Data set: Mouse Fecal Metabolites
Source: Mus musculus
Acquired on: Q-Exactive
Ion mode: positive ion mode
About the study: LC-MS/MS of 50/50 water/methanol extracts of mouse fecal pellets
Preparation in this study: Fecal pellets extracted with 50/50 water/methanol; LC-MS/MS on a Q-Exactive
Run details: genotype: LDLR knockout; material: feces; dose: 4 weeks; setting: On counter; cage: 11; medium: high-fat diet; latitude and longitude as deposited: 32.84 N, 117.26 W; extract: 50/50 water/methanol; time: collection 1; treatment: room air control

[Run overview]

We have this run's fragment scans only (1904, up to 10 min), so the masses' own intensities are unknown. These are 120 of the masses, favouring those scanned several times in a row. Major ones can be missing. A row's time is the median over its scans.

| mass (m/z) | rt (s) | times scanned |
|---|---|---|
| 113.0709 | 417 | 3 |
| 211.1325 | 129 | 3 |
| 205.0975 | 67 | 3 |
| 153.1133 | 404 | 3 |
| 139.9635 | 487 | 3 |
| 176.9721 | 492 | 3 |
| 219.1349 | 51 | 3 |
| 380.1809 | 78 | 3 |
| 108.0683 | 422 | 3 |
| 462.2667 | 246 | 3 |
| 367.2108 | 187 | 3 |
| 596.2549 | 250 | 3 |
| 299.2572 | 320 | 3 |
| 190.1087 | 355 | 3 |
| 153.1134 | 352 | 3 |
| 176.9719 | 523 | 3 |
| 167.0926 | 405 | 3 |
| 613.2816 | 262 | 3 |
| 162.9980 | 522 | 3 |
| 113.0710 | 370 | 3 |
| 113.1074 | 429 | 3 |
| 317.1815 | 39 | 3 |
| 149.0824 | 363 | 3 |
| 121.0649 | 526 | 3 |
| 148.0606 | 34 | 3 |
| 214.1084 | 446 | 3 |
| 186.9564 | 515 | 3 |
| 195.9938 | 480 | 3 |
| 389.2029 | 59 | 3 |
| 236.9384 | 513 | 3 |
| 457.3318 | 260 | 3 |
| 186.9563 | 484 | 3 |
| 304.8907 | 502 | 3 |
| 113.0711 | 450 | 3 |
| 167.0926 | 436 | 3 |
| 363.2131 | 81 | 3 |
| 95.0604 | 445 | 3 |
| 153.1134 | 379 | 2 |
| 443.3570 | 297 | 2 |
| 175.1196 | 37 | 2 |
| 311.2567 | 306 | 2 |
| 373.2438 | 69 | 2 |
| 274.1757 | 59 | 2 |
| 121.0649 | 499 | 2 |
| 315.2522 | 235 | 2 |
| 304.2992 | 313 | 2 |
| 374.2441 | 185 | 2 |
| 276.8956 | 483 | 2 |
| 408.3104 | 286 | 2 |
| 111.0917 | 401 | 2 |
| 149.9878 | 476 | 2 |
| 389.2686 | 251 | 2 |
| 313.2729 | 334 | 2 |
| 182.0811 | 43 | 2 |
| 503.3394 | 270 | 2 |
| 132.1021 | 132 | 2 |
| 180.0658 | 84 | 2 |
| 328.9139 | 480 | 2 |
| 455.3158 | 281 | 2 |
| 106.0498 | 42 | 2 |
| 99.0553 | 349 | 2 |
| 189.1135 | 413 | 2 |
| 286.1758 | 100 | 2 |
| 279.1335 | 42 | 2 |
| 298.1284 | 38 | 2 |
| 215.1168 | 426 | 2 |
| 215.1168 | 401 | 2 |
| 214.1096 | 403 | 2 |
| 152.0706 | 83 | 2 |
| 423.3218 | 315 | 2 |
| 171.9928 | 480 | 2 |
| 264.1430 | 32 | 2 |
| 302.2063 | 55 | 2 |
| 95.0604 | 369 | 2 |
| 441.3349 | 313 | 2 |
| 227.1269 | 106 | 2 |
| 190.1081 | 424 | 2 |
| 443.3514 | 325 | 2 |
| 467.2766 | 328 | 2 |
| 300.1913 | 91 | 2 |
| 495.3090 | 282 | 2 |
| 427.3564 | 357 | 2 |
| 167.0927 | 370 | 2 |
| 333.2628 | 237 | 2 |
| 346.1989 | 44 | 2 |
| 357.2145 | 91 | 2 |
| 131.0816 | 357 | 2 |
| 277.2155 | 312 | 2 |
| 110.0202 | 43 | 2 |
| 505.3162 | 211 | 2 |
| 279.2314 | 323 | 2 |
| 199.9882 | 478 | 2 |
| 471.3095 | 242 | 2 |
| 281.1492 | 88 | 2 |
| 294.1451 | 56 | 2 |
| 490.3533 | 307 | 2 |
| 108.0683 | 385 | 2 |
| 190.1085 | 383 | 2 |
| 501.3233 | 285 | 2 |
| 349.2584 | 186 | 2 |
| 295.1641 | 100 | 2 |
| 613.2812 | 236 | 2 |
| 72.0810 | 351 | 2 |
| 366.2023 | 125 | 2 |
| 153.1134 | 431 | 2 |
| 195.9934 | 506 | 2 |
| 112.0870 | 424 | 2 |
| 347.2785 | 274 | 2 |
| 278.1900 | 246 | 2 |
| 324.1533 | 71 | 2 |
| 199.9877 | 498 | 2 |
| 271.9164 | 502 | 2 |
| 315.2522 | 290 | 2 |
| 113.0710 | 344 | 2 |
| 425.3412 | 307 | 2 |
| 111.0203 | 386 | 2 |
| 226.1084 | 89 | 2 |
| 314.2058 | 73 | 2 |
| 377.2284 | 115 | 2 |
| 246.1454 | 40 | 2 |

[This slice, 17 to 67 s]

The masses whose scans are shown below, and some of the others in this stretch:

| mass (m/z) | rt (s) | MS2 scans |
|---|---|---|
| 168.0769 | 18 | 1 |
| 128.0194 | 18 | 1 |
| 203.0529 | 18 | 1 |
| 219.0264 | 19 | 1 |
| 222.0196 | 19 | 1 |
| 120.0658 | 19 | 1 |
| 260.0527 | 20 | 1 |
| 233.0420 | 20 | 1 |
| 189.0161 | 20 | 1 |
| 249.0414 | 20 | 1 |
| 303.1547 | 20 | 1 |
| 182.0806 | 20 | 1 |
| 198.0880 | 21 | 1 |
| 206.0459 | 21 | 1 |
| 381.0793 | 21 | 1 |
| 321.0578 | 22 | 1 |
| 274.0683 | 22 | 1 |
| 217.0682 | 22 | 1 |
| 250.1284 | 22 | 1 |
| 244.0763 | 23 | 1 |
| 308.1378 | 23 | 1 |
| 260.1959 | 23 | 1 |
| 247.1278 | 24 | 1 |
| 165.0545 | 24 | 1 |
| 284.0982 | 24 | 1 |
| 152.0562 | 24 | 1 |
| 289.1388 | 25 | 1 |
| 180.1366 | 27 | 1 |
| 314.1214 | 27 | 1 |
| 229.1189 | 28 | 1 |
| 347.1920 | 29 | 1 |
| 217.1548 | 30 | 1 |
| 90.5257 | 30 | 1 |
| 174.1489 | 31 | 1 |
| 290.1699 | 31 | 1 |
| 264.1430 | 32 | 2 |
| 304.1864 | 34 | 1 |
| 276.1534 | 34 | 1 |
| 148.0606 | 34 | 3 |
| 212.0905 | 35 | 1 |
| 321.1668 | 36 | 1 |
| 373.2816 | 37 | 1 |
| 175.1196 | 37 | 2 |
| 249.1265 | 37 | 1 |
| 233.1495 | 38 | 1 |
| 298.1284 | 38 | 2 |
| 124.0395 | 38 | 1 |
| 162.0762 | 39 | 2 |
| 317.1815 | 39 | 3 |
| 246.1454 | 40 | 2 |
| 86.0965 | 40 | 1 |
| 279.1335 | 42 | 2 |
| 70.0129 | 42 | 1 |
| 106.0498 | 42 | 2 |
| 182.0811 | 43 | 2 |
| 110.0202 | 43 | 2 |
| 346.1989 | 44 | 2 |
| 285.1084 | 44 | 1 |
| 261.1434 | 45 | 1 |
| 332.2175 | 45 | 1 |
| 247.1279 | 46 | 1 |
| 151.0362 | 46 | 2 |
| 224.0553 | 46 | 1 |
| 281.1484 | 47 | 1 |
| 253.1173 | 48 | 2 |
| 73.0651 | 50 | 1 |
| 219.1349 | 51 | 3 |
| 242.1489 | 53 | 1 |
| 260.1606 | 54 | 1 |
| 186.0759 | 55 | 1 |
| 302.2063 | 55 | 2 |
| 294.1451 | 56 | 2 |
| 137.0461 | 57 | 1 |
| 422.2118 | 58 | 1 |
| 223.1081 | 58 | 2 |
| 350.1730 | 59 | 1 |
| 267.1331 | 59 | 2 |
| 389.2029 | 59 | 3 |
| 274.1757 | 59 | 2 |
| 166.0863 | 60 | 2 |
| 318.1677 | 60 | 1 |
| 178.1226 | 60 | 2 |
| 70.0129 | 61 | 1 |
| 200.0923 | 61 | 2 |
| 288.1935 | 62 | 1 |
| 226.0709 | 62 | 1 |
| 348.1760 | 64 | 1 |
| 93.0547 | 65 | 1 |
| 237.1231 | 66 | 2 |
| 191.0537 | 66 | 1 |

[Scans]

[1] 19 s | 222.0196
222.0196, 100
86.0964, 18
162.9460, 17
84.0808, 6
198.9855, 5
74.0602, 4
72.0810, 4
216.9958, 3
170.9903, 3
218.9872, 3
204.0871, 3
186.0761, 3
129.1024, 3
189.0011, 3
Best ion formula, uncertain: C5H13KNO4S+.
Structure candidates for C5H13NO4S [M+K]+, most likely first:
  choline sulfate, C[N+](C)(C)CCOS(=O)(=O)[O-]: 0.47
  none of these: 0.53

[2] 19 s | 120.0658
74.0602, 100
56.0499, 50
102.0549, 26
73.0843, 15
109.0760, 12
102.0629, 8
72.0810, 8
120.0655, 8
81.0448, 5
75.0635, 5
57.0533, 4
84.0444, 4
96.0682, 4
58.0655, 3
Ion formula C4H10NO3+; adduct and structure open.

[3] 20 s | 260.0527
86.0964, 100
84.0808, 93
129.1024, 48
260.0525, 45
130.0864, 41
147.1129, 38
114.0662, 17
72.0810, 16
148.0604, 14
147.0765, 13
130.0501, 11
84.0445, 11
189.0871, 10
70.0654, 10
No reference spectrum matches. Formula: undetermined. By mass alone: 130.0501 C5H8NO3+, 72.0810 C4H10N+, 70.0654 C4H8N+.

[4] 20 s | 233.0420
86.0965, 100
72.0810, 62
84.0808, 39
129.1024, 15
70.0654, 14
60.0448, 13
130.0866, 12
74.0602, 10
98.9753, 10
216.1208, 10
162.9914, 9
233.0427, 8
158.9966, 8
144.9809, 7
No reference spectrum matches. Formula: undetermined. By mass alone: 84.0808 C5H10N+, 74.0602 C3H8NO+, 72.0810 C4H10N+, 70.0654 C4H8N+, 60.0448 C2H6NO+.

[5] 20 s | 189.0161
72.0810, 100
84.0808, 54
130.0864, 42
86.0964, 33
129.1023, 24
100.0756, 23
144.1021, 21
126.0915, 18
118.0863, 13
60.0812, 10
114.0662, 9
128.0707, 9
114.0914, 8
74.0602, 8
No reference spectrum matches. Formula: undetermined.

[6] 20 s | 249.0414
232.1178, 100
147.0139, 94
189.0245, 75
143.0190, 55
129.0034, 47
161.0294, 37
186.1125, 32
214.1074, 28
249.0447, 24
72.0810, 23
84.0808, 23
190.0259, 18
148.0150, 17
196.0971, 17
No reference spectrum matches. Formula: undetermined.

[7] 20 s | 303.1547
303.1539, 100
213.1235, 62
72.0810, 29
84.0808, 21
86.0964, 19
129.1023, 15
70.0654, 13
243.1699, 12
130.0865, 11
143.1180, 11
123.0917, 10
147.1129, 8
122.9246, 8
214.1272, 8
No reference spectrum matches. Ranked ion formulas (unconfirmed): C13H23N2O6+, score 0.52. Top candidate: [M+H]+ of C13H22N2O6. Neutral losses: C6H12O6 to 123.0917. By mass alone: 86.0964 C5H12N+, 84.0808 C5H10N+, 72.0810 C4H10N+, 70.0654 C4H8N+.

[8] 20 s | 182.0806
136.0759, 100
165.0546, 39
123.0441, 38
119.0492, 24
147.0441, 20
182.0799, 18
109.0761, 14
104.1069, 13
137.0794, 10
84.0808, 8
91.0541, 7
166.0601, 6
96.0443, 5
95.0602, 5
Formula C9H11NO3, ion [M+H]+. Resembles Tyrosine (NC(Cc1ccc(O)cc1)C(=O)O) but not peak for peak; possibly an isomer. Compound class: Carboxylic acids and derivatives.

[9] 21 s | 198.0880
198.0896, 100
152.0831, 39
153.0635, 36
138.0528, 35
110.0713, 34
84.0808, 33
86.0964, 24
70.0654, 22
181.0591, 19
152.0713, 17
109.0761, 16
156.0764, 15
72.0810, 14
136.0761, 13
[M+H]+ of C8H11N3O3; probably N-Acetylhistidine, CC(=O)NC(Cc1cnc[nH]1)C(=O)O or a near isomer.
Structure candidates for C8H11N3O3 [M+H]+, most likely first:
  N-Acetylhistidine, CC(=O)NC(Cc1cnc[nH]1)C(=O)O: 0.45
  none of these: 0.55

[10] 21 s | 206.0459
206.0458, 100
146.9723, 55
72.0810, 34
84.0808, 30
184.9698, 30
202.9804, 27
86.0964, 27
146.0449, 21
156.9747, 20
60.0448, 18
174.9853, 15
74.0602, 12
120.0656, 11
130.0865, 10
[M+Na]+ of C5H13NO4S; best candidate, uncertain: choline sulfate, C[N+](C)(C)CCOS(=O)(=O)[O-].
Structure candidates, most likely first:
  choline sulfate, C[N+](C)(C)CCOS(=O)(=O)[O-] as [M+Na]+: 0.58
  (2-hydroxy-2-sulfoethyl)-trimethylazanium, C[N+](C)(C)CC(O)S(=O)(=O)O as [M+Na]+: 0.04
  none of these: 0.38

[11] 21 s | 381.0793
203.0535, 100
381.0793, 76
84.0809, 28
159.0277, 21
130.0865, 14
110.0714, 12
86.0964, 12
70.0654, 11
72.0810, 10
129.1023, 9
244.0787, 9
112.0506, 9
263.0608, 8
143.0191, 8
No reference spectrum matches. Ranked ion formulas (unconfirmed): C13H21N2O7S2+, score 0.08. By mass alone: 86.0964 C5H12N+, 84.0809 C5H10N+, 72.0810 C4H10N+, 70.0654 C4H8N+.

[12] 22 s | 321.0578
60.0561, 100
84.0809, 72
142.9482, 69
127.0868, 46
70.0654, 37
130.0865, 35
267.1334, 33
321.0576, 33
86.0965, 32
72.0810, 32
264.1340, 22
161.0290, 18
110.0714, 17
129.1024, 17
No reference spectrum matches. Formula: undetermined. By mass alone: 86.0965 C5H12N+, 84.0809 C5H10N+, 72.0810 C4H10N+, 70.0654 C4H8N+.

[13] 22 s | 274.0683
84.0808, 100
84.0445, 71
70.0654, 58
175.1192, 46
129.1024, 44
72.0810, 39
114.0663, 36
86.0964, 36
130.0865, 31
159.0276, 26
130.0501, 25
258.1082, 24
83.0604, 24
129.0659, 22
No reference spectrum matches. Formula: undetermined. By mass alone: 130.0501 C5H8NO3+, 86.0964 C5H12N+, 84.0808 C5H10N+, 72.0810 C4H10N+, 70.0654 C4H8N+.

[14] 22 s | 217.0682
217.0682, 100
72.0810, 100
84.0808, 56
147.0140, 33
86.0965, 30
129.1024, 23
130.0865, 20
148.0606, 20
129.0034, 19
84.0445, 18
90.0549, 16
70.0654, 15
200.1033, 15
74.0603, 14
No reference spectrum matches. Formula: undetermined. By mass alone: 74.0603 C3H8NO+, 70.0654 C4H8N+.

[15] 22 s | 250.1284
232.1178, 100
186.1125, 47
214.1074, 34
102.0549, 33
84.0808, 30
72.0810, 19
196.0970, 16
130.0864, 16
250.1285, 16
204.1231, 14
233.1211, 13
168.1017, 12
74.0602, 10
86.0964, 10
Ion C10H20NO6+, likely [M+H]+ of C10H19NO6; structure open. Class: Carboxylic acids and derivatives.
Structure candidates for C10H19NO6 [M+H]+, most likely first:
  CC(C)C(NCC(=O)C(O)C(O)CO)C(=O)O: 0.12
  CC(C)C(NCC1(O)OCC(O)C1O)C(=O)O (in silico): 0.03
  none of these: 0.85

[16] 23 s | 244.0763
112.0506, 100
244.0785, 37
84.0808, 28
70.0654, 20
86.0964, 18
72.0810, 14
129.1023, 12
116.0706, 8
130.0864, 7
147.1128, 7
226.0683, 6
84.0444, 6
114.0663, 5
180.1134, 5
Ion C8H15NNaO6+, likely [M+Na]+ of C8H15NO6; structure open.
Structure candidates for C8H15NO6 [M+Na]+, most likely first:
  N-acetylglucosamine, CC(=O)NC1C(O)OC(CO)C(O)C1O: 0.25
  CN(C=O)C1C(O)OC(CO)C(O)C1O: 0.14
  N-Acetyl-D-Mannosamine, CC(=O)NC(C=O)C(O)C(O)C(O)CO: 0.09
  none of these: 0.52

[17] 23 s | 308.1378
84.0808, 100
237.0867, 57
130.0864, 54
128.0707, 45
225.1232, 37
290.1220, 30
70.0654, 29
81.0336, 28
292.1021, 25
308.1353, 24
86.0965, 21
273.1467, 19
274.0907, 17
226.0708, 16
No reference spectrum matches. Formula: undetermined. By mass alone: 86.0965 C5H12N+, 84.0808 C5H10N+, 70.0654 C4H8N+.

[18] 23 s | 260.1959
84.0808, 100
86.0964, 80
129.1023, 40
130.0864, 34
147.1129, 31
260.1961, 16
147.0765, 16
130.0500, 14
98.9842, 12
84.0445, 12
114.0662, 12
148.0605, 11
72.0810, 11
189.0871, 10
Ion C12H26N3O3+, likely [M+H]+ of C12H25N3O3; structure open. Class: Carboxylic acids and derivatives.
Structure candidates for C12H25N3O3 [M+H]+, most likely first:
  isoleucyl-lysine, CCC(C)C(N)C(=O)NC(CCCCN)C(=O)O: 0.20
  leucyllysine, CC(C)CC(N)C(=O)NC(CCCCN)C(=O)O: 0.12
  none of these: 0.68

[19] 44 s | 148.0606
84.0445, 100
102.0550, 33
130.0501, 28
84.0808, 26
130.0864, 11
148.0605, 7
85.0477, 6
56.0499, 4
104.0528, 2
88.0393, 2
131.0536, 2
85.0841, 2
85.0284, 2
[M+H]+, C5H9NO4, NC(CCC(=O)O)C(=O)O, glutamic acid [level 2]

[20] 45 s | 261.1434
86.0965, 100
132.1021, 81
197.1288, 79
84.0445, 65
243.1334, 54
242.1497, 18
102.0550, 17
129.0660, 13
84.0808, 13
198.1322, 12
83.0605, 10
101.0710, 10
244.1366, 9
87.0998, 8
Ion C11H21N2O5+, likely [M+H]+ of C11H20N2O5; structure open.
Structure candidates for C11H20N2O5 [M+H]+, most likely first:
  glutamylisoleucine, CCC(C)C(NC(=O)C(N)CCC(=O)O)C(=O)O: 0.43
  Glu-Leu, CC(C)CC(NC(=O)C(N)CCC(=O)O)C(=O)O: 0.03
  gamma-Glu-Ile, CCC(C)C(NC(=O)CCC(N)C(=O)O)C(=O)O: 0.03
  none of these: 0.51

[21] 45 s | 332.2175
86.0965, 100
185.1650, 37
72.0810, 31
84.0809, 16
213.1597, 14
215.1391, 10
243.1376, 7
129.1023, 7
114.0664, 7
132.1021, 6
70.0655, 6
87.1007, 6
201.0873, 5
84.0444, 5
Ion C15H30N3O5+, likely [M+H]+ of C15H29N3O5; structure open.
Structure candidates for C15H29N3O5 [M+H]+, most likely first:
  Leu-Val-Thr, CC(C)CC(N)C(=O)NC(C(=O)NC(C(=O)O)C(C)O)C(C)C: 0.09
  Ile-Val-Thr, CCC(C)C(N)C(=O)NC(C(=O)NC(C(=O)O)C(C)O)C(C)C: 0.03
  none of these: 0.88

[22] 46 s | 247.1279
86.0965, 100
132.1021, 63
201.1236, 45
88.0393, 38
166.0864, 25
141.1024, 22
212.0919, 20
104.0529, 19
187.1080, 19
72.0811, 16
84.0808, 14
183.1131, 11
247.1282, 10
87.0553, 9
Level 2: aspartylleucine | C10H18N2O5 | [M+H]+ | CC(C)CC(NC(=O)C(N)CC(=O)O)C(=O)O No standard was run, so an isomer is possible.

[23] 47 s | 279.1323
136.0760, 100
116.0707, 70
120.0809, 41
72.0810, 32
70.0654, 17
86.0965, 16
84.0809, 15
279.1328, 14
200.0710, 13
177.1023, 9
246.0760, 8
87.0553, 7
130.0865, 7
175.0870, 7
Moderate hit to tyrosyl-proline, NC(Cc1ccc(O)cc1)C(=O)N1CCCC1C(=O)O; C14H18N2O4 as [M+H]+. The formula is firmer than the structure.

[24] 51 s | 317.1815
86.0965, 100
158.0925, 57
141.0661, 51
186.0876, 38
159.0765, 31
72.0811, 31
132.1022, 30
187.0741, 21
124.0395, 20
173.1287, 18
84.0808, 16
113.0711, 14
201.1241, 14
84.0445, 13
Ion C13H25N4O5+, likely [M+H]+ of C13H24N4O5; structure open. Class: Polypeptides.
Structure candidates for C13H24N4O5 [M+H]+, most likely first:
  Asn-Ala-Ile, CCC(C)C(NC(=O)C(C)NC(=O)C(N)CC(N)=O)C(=O)O: 0.11
  Asn-Ala-Leu, CC(C)CC(NC(=O)C(C)NC(=O)C(N)CC(N)=O)C(=O)O: 0.11
  none of these: 0.78

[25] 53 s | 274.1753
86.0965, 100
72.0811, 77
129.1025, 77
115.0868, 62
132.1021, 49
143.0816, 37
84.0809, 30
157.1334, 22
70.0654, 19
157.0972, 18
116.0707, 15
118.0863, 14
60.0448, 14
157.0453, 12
Ion C12H24N3O4+, likely [M+H]+ of C12H23N3O4; structure open.
Structure candidates for C12H23N3O4 [M+H]+, most likely first:
  Gly-Val-Val, CC(C)C(NC(=O)C(NC(=O)CN)C(C)C)C(=O)O: 0.06
  Ala-Ala-Ile, CCC(C)C(NC(=O)C(C)NC(=O)C(C)N)C(=O)O: 0.04
  none of these: 0.90

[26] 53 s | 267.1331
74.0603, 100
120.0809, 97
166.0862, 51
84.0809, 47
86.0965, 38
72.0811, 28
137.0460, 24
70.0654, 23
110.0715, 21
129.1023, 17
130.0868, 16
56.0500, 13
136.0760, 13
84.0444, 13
Formula C13H18N2O4, ion [M+H]+. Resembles H-Thr-Phe-OH (CC(O)C(N)C(=O)NC(Cc1ccccc1)C(=O)O) but not peak for peak; possibly an isomer.

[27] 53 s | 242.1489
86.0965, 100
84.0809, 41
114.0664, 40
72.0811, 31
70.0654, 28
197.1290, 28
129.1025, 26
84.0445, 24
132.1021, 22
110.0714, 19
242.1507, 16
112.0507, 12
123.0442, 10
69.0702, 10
Best ion formula, uncertain: C11H20N3O3+.

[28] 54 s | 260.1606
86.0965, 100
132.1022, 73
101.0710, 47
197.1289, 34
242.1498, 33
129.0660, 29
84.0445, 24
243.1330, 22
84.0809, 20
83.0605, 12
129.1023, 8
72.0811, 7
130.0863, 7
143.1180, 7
Ion C11H22N3O4+, likely [M+H]+ of C11H21N3O4; structure open. Class: Carboxylic acids and derivatives.

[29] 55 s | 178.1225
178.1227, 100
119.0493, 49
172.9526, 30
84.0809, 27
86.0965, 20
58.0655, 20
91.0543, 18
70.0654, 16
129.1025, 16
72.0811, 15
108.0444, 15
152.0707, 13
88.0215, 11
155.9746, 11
Ion formula C11H16NO+; adduct and structure open.
Structure candidates for C11H16NO [M]+, most likely first:
  (2-formylphenyl)methyl-trimethylazanium, C[N+](C)(C)Cc1ccccc1C=O: 0.28
  (3-formylphenyl)methyl-trimethylazanium, C[N+](C)(C)Cc1cccc(C=O)c1: 0.22
  trimethyl(phenacyl)azanium, C[N+](C)(C)CC(=O)c1ccccc1: 0.10
  none of these: 0.40

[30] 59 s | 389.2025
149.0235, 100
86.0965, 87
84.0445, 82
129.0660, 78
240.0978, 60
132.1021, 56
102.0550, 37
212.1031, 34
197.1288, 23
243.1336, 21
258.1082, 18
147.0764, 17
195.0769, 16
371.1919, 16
Ion C16H29N4O7+, likely [M+H]+ of C16H28N4O7; structure open.
Structure candidates for C16H28N4O7 [M+H]+, most likely first:
  Glu-Gln-Leu, CC(C)CC(NC(=O)C(CCC(N)=O)NC(=O)C(N)CCC(=O)O)C(=O)O: 0.18
  Gln-Glu-Leu, CC(C)CC(NC(=O)C(CCC(=O)O)NC(=O)C(N)CCC(N)=O)C(=O)O: 0.06
  Glu-Gln-Ile, CCC(C)C(NC(=O)C(CCC(N)=O)NC(=O)C(N)CCC(=O)O)C(=O)O: 0.04
  none of these: 0.72

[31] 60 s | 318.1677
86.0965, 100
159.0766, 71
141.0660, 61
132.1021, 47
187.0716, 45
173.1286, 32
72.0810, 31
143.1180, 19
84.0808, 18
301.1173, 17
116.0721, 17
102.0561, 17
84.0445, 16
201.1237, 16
Ion C13H24N3O6+, likely [M+H]+ of C13H23N3O6; structure open.

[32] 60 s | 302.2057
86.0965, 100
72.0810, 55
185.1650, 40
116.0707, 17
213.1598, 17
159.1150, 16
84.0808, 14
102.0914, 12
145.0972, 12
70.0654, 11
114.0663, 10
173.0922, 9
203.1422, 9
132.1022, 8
Ion C14H28N3O4+, likely [M+H]+ of C14H27N3O4; structure open. Class: Polypeptides.
Structure candidates for C14H27N3O4 [M+H]+, most likely first:
  Ile-Val-Ala, CCC(C)C(N)C(=O)NC(C(=O)NC(C)C(=O)O)C(C)C: 0.06
  Val-Ile-Ala, CCC(C)C(NC(=O)C(N)C(C)C)C(=O)NC(C)C(=O)O: 0.04
  none of these: 0.90

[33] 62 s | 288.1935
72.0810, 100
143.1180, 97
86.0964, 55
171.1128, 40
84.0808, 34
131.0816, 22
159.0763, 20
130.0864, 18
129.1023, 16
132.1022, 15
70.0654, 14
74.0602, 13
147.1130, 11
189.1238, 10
Ion C13H26N3O4+, likely [M+H]+ of C13H25N3O4; structure open.
Structure candidates for C13H25N3O4 [M+H]+, most likely first:
  Ala-Val-Val, CC(N)C(=O)NC(C(=O)NC(C(=O)O)C(C)C)C(C)C: 0.35
  Val-Ala-Val, CC(NC(=O)C(N)C(C)C)C(=O)NC(C(=O)O)C(C)C: 0.04
  none of these: 0.61

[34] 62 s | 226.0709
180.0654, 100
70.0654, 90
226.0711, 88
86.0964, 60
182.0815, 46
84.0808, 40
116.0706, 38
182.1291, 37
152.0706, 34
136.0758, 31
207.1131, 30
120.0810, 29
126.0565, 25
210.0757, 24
Ion C10H12NO5+, likely [M+H]+ of C10H11NO5; structure open.

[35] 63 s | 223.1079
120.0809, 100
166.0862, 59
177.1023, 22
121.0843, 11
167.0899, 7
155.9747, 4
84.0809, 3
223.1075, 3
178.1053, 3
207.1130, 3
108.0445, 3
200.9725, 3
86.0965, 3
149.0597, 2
Level 2: Glycyl-L-phenylalanine | C11H14N2O3 | [M+H]+ | NCC(=O)NC(Cc1ccccc1)C(=O)O. Class: Organic acids and derivatives / Carboxylic acids and derivatives.

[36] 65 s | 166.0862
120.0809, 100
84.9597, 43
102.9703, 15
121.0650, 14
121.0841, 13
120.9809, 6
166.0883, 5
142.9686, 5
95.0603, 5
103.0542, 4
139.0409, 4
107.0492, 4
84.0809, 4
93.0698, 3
Ion formula C9H12NO2+; adduct and structure open. May be an in-source fragment.

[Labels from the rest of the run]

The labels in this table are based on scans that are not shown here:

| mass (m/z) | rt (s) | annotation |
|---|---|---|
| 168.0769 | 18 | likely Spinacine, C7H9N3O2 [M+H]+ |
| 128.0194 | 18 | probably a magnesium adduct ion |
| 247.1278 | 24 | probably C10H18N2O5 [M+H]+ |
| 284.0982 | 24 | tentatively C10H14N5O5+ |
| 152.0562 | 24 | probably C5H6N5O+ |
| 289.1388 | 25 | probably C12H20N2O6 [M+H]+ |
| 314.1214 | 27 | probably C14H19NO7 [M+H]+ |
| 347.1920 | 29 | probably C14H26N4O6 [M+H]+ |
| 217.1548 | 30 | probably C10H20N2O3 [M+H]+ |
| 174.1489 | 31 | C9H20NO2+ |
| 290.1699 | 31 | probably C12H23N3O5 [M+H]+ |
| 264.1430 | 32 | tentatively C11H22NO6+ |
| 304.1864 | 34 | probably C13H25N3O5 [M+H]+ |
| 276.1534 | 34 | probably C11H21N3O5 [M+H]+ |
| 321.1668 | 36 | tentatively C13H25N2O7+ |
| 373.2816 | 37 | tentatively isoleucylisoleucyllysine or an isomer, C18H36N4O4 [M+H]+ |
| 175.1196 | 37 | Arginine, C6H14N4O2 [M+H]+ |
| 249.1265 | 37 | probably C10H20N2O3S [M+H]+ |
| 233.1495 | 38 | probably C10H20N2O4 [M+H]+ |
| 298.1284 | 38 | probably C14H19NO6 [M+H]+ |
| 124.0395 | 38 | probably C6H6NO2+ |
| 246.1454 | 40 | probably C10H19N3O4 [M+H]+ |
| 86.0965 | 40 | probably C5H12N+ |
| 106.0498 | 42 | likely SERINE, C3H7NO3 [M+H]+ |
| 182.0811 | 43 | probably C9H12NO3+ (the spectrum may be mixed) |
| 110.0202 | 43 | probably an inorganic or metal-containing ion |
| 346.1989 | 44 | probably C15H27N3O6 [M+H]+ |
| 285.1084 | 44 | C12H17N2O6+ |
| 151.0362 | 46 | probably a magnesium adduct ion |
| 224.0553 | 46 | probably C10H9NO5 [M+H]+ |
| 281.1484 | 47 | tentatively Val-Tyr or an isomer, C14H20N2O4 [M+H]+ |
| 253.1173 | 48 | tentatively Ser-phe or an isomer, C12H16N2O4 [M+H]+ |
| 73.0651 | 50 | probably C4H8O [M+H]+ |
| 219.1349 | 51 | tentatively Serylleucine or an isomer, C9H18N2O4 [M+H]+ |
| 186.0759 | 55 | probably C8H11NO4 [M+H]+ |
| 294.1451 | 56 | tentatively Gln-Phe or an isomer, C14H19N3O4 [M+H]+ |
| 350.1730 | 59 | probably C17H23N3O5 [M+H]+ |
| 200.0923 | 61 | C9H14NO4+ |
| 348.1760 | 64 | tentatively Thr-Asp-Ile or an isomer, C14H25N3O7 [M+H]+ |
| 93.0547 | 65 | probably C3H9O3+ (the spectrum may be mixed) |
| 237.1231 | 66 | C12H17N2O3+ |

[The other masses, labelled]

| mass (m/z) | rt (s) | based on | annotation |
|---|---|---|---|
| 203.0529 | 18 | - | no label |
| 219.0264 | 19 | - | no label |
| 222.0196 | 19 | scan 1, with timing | probably [M+K]+ of the molecule that gives 206.0459 (tentatively choline sulfate) |
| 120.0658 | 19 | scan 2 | C4H10NO3+ |
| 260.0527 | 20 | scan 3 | no label |
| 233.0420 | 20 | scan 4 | no label |
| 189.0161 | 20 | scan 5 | no label |
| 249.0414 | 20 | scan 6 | no label |
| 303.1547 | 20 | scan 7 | no label |
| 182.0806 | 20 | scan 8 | tentatively Tyrosine or an isomer, C9H11NO3 [M+H]+ |
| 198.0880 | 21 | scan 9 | likely N-Acetylhistidine or an isomer, C8H11N3O3 [M+H]+ |
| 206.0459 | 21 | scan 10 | tentatively choline sulfate, C5H13NO4S [M+Na]+ |
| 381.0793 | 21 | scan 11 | no label |
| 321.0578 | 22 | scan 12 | no label |
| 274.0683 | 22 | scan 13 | no label |
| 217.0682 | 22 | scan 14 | no label |
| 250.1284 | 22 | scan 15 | probably C10H19NO6 [M+H]+ |
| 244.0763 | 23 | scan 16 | probably C8H15NO6 [M+Na]+ |
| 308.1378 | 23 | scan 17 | no label |
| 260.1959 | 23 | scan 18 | probably C12H25N3O3 [M+H]+ |
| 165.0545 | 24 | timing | probably [M+H-NH3]+ of the molecule that gives 182.0806 (tentatively Tyrosine or an isomer) |
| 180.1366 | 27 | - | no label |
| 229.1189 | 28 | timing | probably [M+H-H2O]+ of the molecule that gives 247.1278 (C10H18N2O5) |
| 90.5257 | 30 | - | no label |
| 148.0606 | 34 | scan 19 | putatively glutamic acid, C5H9NO4 [M+H]+ |
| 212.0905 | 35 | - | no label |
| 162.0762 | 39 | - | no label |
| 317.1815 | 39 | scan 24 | probably C13H24N4O5 [M+H]+ |
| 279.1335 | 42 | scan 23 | tentatively tyrosyl-proline or an isomer, C14H18N2O4 [M+H]+ |
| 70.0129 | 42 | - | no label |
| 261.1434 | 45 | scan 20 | probably C11H20N2O5 [M+H]+ |
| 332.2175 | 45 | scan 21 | probably C15H29N3O5 [M+H]+ |
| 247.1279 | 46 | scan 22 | putatively aspartylleucine or an isomer, C10H18N2O5 [M+H]+ |
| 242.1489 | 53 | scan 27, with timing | probably [M+H-H2O]+ of the molecule that gives 260.1606 (C11H21N3O4) |
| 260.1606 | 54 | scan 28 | probably C11H21N3O4 [M+H]+ |
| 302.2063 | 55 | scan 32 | probably C14H27N3O4 [M+H]+ |
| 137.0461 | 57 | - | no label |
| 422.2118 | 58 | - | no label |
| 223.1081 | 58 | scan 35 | putatively Glycyl-L-phenylalanine, C11H14N2O3 [M+H]+ |
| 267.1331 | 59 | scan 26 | tentatively H-Thr-Phe-OH or an isomer, C13H18N2O4 [M+H]+ |
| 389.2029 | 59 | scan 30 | probably C16H28N4O7 [M+H]+ |
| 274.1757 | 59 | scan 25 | probably C12H23N3O4 [M+H]+ |
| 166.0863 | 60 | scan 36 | C9H12NO2+ |
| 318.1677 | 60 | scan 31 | probably C13H23N3O6 [M+H]+ |
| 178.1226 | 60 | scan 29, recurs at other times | C11H16NO+ (perhaps background, or a peak's tail) |
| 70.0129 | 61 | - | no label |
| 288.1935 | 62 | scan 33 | probably C13H25N3O4 [M+H]+ |
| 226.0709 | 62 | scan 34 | probably C10H11NO5 [M+H]+ |
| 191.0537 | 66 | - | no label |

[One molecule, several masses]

- At 20 s, 2 masses probably come from one molecule, tentatively Tyrosine or an isomer (C9H11NO3): 182.0806 [M+H]+ and 165.0545 [M+H-NH3]+.
- At 21 s, 2 masses probably come from one molecule, tentatively choline sulfate (C5H13NO4S): 206.0459 [M+Na]+ and 222.0196 [M+K]+.
- At 24 s, 2 masses probably come from one molecule, C10H18N2O5: 247.1278 [M+H]+ and 229.1189 [M+H-H2O]+.
- At 54 s, 2 masses probably come from one molecule, C11H21N3O4: 260.1606 [M+H]+ and 242.1489 [M+H-H2O]+.